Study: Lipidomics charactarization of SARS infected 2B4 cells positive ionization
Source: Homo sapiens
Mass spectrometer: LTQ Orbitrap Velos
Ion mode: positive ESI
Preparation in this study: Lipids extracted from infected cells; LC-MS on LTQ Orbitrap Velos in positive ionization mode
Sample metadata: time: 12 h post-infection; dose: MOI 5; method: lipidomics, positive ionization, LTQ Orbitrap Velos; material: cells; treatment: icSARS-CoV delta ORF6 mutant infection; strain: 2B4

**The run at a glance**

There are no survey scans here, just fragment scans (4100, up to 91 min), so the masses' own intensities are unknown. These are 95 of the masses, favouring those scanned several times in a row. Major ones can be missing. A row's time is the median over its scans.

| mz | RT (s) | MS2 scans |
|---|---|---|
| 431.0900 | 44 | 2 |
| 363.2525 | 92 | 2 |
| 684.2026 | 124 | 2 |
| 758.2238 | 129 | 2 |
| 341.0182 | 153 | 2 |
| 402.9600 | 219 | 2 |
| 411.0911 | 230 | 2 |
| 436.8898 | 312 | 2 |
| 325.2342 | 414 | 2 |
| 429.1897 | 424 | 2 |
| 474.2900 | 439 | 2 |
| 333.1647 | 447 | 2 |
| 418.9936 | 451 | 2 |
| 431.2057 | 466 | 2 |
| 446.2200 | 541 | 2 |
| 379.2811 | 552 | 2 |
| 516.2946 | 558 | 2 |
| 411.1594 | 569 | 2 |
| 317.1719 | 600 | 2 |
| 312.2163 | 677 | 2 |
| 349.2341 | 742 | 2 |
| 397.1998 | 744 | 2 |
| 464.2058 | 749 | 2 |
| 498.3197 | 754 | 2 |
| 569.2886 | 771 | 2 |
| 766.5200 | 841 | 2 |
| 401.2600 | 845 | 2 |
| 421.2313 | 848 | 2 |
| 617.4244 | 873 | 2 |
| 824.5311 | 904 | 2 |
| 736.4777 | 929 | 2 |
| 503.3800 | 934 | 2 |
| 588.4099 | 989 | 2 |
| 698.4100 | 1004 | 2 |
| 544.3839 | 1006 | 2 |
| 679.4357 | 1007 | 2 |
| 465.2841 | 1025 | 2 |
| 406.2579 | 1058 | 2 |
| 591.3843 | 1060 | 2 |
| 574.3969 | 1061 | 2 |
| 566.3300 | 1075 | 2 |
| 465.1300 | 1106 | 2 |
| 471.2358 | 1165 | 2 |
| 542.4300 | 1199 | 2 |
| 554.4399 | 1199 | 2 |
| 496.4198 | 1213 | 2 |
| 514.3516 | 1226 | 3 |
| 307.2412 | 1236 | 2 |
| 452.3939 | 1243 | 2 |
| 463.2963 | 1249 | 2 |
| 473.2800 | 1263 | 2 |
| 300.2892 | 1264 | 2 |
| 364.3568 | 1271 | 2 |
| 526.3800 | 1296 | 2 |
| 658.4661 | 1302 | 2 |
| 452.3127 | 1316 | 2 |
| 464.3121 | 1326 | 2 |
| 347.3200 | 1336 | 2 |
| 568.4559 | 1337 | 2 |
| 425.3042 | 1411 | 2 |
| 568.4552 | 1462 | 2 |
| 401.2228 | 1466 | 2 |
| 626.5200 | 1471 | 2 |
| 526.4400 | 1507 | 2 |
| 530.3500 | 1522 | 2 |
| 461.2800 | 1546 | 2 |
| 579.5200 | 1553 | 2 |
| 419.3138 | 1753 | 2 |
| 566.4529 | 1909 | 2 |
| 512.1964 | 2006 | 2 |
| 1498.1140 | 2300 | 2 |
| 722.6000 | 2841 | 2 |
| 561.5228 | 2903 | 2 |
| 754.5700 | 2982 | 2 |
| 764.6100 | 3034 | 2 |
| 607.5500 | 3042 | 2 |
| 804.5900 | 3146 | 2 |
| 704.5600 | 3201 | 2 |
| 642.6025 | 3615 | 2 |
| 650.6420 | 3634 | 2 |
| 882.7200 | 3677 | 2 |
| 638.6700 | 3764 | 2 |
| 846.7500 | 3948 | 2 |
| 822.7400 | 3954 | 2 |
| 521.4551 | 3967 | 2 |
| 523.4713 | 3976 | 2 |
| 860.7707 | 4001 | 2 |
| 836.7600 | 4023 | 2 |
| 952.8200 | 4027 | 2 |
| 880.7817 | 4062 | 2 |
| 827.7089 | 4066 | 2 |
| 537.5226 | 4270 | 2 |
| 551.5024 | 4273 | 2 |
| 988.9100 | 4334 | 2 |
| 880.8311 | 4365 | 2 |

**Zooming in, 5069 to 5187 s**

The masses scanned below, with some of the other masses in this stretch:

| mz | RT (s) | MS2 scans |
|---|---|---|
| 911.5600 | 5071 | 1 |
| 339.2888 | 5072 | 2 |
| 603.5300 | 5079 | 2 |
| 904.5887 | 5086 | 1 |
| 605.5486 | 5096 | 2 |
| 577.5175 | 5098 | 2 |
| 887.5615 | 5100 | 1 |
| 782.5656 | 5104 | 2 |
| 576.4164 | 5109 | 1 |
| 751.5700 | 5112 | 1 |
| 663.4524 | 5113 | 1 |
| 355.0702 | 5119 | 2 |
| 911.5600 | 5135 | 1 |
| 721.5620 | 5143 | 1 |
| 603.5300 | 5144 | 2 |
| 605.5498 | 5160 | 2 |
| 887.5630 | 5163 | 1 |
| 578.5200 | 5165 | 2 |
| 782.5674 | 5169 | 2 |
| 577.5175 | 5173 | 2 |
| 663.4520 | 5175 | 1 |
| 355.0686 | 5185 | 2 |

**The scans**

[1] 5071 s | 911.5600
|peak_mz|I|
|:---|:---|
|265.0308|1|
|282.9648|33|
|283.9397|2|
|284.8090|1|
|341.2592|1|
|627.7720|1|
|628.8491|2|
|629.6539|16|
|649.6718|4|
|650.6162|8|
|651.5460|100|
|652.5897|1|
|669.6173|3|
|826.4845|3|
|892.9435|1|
Tentatively the lipid PI 38:3 (C47H85O13P, [M+Na]+). A better scan would help confirm this.

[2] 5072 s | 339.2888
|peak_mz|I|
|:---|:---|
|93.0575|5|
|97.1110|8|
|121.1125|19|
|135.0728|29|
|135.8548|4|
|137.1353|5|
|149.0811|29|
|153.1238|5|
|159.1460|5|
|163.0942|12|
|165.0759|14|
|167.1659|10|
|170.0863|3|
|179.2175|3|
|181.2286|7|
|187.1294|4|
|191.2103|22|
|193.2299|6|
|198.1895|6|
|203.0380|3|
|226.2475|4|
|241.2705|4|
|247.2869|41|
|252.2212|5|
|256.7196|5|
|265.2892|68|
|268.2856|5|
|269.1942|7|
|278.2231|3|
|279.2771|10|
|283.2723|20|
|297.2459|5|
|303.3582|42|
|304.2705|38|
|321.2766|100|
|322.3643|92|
Ion formula probably C21H39O3+. May be an in-source fragment. Much of the strong signal is not assigned to this ion.

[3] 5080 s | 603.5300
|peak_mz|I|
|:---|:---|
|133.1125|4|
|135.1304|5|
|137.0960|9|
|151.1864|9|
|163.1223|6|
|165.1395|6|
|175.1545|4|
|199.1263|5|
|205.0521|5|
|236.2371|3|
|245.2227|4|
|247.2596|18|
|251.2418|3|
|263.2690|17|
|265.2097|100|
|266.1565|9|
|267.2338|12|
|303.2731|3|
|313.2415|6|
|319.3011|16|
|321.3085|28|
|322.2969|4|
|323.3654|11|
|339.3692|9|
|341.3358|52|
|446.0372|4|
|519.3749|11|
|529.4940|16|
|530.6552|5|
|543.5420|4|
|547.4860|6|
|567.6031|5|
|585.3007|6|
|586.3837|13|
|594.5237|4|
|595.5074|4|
The ion is C39H71O4+. A better scan would help confirm this. Much of the strong signal is not assigned to this ion.

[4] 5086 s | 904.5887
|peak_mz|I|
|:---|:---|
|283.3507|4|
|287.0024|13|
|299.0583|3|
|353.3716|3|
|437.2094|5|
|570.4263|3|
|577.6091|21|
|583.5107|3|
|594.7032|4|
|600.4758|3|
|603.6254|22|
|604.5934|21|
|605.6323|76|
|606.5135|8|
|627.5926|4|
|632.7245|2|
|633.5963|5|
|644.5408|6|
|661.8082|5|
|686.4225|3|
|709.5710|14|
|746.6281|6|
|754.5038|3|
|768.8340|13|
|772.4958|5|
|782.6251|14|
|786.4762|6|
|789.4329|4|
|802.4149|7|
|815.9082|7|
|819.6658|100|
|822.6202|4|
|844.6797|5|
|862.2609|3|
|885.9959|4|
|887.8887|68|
Ion formula probably C47H87NO13P+.

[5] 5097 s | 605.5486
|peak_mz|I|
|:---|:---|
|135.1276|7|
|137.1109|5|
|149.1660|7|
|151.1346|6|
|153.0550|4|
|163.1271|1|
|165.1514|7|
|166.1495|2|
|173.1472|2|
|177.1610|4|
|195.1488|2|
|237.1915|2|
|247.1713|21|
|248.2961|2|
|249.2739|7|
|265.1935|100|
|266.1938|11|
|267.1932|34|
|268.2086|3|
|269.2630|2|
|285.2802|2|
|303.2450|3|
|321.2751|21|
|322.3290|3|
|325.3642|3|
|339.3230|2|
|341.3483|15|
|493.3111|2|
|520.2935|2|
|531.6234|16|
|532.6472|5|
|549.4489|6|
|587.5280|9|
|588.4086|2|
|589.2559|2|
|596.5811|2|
The ion is C39H73O4+. A better scan would help confirm this.

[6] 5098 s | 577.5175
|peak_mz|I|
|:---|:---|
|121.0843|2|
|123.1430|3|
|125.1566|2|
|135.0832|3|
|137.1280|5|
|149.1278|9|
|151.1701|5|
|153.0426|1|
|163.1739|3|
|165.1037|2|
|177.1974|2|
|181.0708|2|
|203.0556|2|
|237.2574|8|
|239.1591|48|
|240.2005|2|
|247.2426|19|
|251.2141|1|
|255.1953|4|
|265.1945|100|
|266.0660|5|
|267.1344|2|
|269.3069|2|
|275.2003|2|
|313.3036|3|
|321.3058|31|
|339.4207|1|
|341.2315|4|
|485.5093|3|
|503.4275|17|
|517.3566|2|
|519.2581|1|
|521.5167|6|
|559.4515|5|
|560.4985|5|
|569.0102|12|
Ion formula probably C37H69O4+.
Peak formulas, by exact mass: 237.2574 = C17H33+ | 247.2426 = C18H31+ | 255.1953 = C15H27O3+ | 265.1945 = C20H25+

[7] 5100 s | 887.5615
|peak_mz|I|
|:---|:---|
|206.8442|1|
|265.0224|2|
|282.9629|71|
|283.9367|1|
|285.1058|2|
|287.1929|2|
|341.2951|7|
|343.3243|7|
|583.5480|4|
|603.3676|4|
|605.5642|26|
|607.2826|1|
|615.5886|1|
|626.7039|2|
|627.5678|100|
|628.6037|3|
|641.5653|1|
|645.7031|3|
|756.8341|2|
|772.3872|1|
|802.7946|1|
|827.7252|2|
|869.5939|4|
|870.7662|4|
Tentatively the lipid PI 38:4 (C47H83O13P, [M+H]+). A better scan would help confirm this.
Peak formulas, by exact mass: 627.5678 = C42H75O3+

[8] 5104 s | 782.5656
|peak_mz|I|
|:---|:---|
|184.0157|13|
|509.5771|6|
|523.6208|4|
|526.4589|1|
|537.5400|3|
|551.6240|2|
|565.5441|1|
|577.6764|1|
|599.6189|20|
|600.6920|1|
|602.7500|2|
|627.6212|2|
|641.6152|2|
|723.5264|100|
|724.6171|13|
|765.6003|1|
Ion formula probably C44H81NO8P+. A better scan would help confirm this.

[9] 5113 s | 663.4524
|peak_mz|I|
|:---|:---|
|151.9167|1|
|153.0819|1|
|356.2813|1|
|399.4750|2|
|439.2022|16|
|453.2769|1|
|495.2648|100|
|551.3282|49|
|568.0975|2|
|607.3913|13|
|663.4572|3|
[M+H]+ of C42H63O4P; probably Tris(2,4-di-tert-butylphenyl)phosphate, CC(C)(C)c1ccc(OP(=O)(Oc2ccc(C(C)(C)C)cc2C(C)(C)C)Oc2ccc(C(C)(C)C)cc2C(C)(C)C)c(C(C)(C)C)c1 or a near isomer. Class: Organic phosphoric acids and derivatives.
Peak formulas, by exact mass: 439.2022 = C26H32O4P+ | 495.2648 = C30H40O4P+ (C12H24 lost) | 551.3282 = C34H48O4P+ (C8H16 lost) | 607.3913 = C38H56O4P+ (C4H8 lost) | 663.4572 = C42H64O4P+ precursor
Possible structures for C42H63O4P [M+H]+ (probability): Tris(2,4-di-tert-butylphenyl)phosphate, CC(C)(C)c1ccc(OP(=O)(Oc2ccc(C(C)(C)C)cc2C(C)(C)C)Oc2ccc(C(C)(C)C)cc2C(C)(C)C)c(C(C)(C)C)c1: 43% | tris(3,5-ditert-butylphenyl) phosphate, CC(C)(C)c1cc(OP(=O)(Oc2cc(C(C)(C)C)cc(C(C)(C)C)c2)Oc2cc(C(C)(C)C)cc(C(C)(C)C)c2)cc(C(C)(C)C)c1: 4% | other: 53%

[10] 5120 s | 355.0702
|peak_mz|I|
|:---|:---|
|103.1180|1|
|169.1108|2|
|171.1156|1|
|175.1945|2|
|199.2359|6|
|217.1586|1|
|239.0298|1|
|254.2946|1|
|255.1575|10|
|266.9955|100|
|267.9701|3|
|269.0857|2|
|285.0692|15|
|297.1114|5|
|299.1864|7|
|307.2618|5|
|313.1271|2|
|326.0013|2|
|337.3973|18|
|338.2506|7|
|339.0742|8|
Reads as siloxane background ion. A better scan would help confirm this.

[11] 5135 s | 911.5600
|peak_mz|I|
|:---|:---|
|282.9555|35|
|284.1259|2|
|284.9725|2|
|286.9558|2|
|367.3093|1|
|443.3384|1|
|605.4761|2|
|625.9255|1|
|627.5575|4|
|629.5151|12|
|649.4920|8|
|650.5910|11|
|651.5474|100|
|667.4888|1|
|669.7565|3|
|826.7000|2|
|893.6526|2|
Tentatively the lipid PI 40:6 (C49H83O13P, [M+H]+). A better scan would help confirm this.
Peak formulas, by exact mass: 629.5151 = C40H69O5+ | 649.4920 = C39H70O5P+

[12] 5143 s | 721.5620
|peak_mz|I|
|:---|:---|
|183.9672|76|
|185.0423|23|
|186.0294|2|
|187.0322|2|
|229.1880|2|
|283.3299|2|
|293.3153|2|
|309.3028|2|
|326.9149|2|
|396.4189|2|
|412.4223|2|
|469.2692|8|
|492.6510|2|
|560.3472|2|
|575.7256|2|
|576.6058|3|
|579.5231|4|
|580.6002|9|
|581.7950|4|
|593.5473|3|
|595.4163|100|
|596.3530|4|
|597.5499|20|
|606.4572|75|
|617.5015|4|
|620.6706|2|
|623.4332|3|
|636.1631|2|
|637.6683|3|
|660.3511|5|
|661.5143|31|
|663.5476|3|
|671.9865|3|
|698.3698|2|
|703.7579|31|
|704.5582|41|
Ion formula probably C42H78N2O5P+. A better scan would help confirm this.
Peak formulas, by exact mass: 704.5582 = C42H77N2O4P+•

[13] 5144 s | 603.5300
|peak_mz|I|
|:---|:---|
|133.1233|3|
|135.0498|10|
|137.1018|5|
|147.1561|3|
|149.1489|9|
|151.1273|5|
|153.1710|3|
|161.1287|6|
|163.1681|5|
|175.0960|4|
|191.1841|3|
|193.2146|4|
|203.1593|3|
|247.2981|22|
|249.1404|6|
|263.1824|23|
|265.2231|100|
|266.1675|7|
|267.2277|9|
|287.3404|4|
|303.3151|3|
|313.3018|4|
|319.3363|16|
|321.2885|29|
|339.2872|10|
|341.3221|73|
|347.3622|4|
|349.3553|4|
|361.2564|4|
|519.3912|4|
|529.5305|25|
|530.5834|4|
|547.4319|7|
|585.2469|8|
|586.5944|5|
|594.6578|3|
The ion is C39H71O4+. A better scan would help confirm this.

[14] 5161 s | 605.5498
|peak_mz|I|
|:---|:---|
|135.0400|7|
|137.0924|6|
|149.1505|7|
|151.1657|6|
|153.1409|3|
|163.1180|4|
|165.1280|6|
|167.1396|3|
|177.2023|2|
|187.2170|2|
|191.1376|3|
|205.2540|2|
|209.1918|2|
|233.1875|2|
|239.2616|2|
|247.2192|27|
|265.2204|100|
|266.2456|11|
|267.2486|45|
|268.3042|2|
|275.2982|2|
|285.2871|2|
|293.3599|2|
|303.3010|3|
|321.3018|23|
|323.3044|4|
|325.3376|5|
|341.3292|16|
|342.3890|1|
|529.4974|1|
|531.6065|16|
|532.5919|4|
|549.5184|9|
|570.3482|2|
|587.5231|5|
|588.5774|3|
The ion is C39H73O4+. A better scan would help confirm this. Much of the strong signal is not assigned to this ion.

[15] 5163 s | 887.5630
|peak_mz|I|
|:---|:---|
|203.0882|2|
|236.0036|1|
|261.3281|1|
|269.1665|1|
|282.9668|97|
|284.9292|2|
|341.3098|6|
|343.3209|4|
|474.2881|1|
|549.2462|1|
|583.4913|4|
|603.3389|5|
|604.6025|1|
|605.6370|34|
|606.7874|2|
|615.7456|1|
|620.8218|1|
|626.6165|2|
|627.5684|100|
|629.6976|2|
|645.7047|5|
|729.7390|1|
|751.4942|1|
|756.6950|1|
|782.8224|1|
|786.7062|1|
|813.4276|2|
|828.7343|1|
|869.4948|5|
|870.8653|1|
Ion formula probably C47H84O13P+. A better scan would help confirm this. Much of the strong signal is not assigned to this ion.

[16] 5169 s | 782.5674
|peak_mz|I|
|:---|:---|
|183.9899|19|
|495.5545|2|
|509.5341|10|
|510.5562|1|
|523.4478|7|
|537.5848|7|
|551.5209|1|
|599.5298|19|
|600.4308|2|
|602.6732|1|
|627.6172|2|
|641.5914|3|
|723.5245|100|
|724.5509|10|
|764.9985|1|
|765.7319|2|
Ion formula probably C42H82NNaO8P+. A better scan would help confirm this.

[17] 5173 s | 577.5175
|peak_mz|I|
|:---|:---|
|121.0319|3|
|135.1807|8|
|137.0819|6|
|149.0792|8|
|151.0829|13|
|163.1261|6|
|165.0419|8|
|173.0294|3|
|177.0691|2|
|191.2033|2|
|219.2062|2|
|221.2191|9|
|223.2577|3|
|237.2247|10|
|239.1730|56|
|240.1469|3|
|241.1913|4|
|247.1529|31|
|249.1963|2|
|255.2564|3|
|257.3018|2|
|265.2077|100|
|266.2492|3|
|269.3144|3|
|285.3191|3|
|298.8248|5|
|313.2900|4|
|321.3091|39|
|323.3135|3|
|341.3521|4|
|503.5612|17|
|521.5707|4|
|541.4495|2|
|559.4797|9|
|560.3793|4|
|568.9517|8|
Ion formula probably C37H69O4+. A better scan would help confirm this. Much of the strong signal is not assigned to this ion.

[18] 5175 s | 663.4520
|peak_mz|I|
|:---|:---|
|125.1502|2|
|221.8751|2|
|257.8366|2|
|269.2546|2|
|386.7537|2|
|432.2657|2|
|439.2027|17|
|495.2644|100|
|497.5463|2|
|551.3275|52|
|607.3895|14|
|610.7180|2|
[M+H]+ of C42H63O4P; probably Tris(2,4-di-tert-butylphenyl)phosphate, CC(C)(C)c1ccc(OP(=O)(Oc2ccc(C(C)(C)C)cc2C(C)(C)C)Oc2ccc(C(C)(C)C)cc2C(C)(C)C)c(C(C)(C)C)c1 or a near isomer. Class: Organic phosphoric acids and derivatives.
Peak formulas, by exact mass: 439.2027 = C26H32O4P+ | 495.2644 = C30H40O4P+ (C12H24 lost) | 551.3275 = C34H48O4P+ (C8H16 lost) | 607.3895 = C38H56O4P+ (C4H8 lost)
Possible structures for C42H63O4P [M+H]+ (probability): Tris(2,4-di-tert-butylphenyl)phosphate, CC(C)(C)c1ccc(OP(=O)(Oc2ccc(C(C)(C)C)cc2C(C)(C)C)Oc2ccc(C(C)(C)C)cc2C(C)(C)C)c(C(C)(C)C)c1: 43% | tris(3,5-ditert-butylphenyl) phosphate, CC(C)(C)c1cc(OP(=O)(Oc2cc(C(C)(C)C)cc(C(C)(C)C)c2)Oc2cc(C(C)(C)C)cc(C(C)(C)C)c2)cc(C(C)(C)C)c1: 4% | other: 53%

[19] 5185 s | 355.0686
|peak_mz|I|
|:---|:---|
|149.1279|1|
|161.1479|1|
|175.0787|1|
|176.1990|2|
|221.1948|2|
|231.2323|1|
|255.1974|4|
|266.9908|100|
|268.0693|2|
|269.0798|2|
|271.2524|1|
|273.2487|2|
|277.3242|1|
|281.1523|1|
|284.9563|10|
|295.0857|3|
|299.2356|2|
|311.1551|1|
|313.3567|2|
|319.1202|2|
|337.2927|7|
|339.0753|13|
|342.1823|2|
Reads as siloxane background ion. A better scan would help confirm this.

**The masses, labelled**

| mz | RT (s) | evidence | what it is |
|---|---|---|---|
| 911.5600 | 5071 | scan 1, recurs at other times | tentatively PI 38:3, C47H85O13P [M+Na]+ (perhaps background, or a peak's tail) |
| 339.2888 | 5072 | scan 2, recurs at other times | tentatively C21H39O3+ (the spectrum may be mixed) (perhaps background, or a peak's tail) |
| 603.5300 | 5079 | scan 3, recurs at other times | probably C39H71O4+ (the spectrum may be mixed) (perhaps background, or a peak's tail) |
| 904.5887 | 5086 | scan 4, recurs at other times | tentatively C47H87NO13P+ (perhaps background, or a peak's tail) |
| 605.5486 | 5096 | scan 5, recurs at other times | probably C39H73O4+ (perhaps background, or a peak's tail) |
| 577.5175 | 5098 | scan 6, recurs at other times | tentatively C37H69O4+ (perhaps background, or a peak's tail) |
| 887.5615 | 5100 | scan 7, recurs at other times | tentatively PI 38:4, C47H83O13P [M+H]+ (perhaps background, or a peak's tail) |
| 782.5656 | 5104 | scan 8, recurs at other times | tentatively C44H81NO8P+ (perhaps background, or a peak's tail) |
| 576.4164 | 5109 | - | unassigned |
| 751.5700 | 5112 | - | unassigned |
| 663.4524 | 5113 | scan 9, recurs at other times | likely Tris(2,4-di-tert-butylphenyl)phosphate or an isomer, C42H63O4P [M+H]+, usually a lab contaminant (perhaps background, or a peak's tail) |
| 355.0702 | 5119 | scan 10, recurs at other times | probably a siloxane background ion (perhaps background, or a peak's tail) |
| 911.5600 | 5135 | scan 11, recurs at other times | tentatively PI 40:6, C49H83O13P [M+H]+ (perhaps background, or a peak's tail) |
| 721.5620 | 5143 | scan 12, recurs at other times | tentatively C42H78N2O5P+ (perhaps background, or a peak's tail) |
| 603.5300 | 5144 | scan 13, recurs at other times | probably C39H71O4+ (perhaps background, or a peak's tail) |
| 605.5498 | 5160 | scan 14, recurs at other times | probably C39H73O4+ (the spectrum may be mixed) (perhaps background, or a peak's tail) |
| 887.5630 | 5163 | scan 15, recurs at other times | tentatively C47H84O13P+ (the spectrum may be mixed) (perhaps background, or a peak's tail) |
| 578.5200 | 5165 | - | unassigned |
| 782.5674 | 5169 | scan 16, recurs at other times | tentatively C42H82NNaO8P+ (perhaps background, or a peak's tail) |
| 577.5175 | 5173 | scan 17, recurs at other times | tentatively C37H69O4+ (the spectrum may be mixed) (perhaps background, or a peak's tail) |
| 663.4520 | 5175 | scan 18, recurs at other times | likely Tris(2,4-di-tert-butylphenyl)phosphate or an isomer, C42H63O4P [M+H]+, usually a lab contaminant (perhaps background, or a peak's tail) |
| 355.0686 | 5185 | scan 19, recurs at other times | probably a siloxane background ion (perhaps background, or a peak's tail) |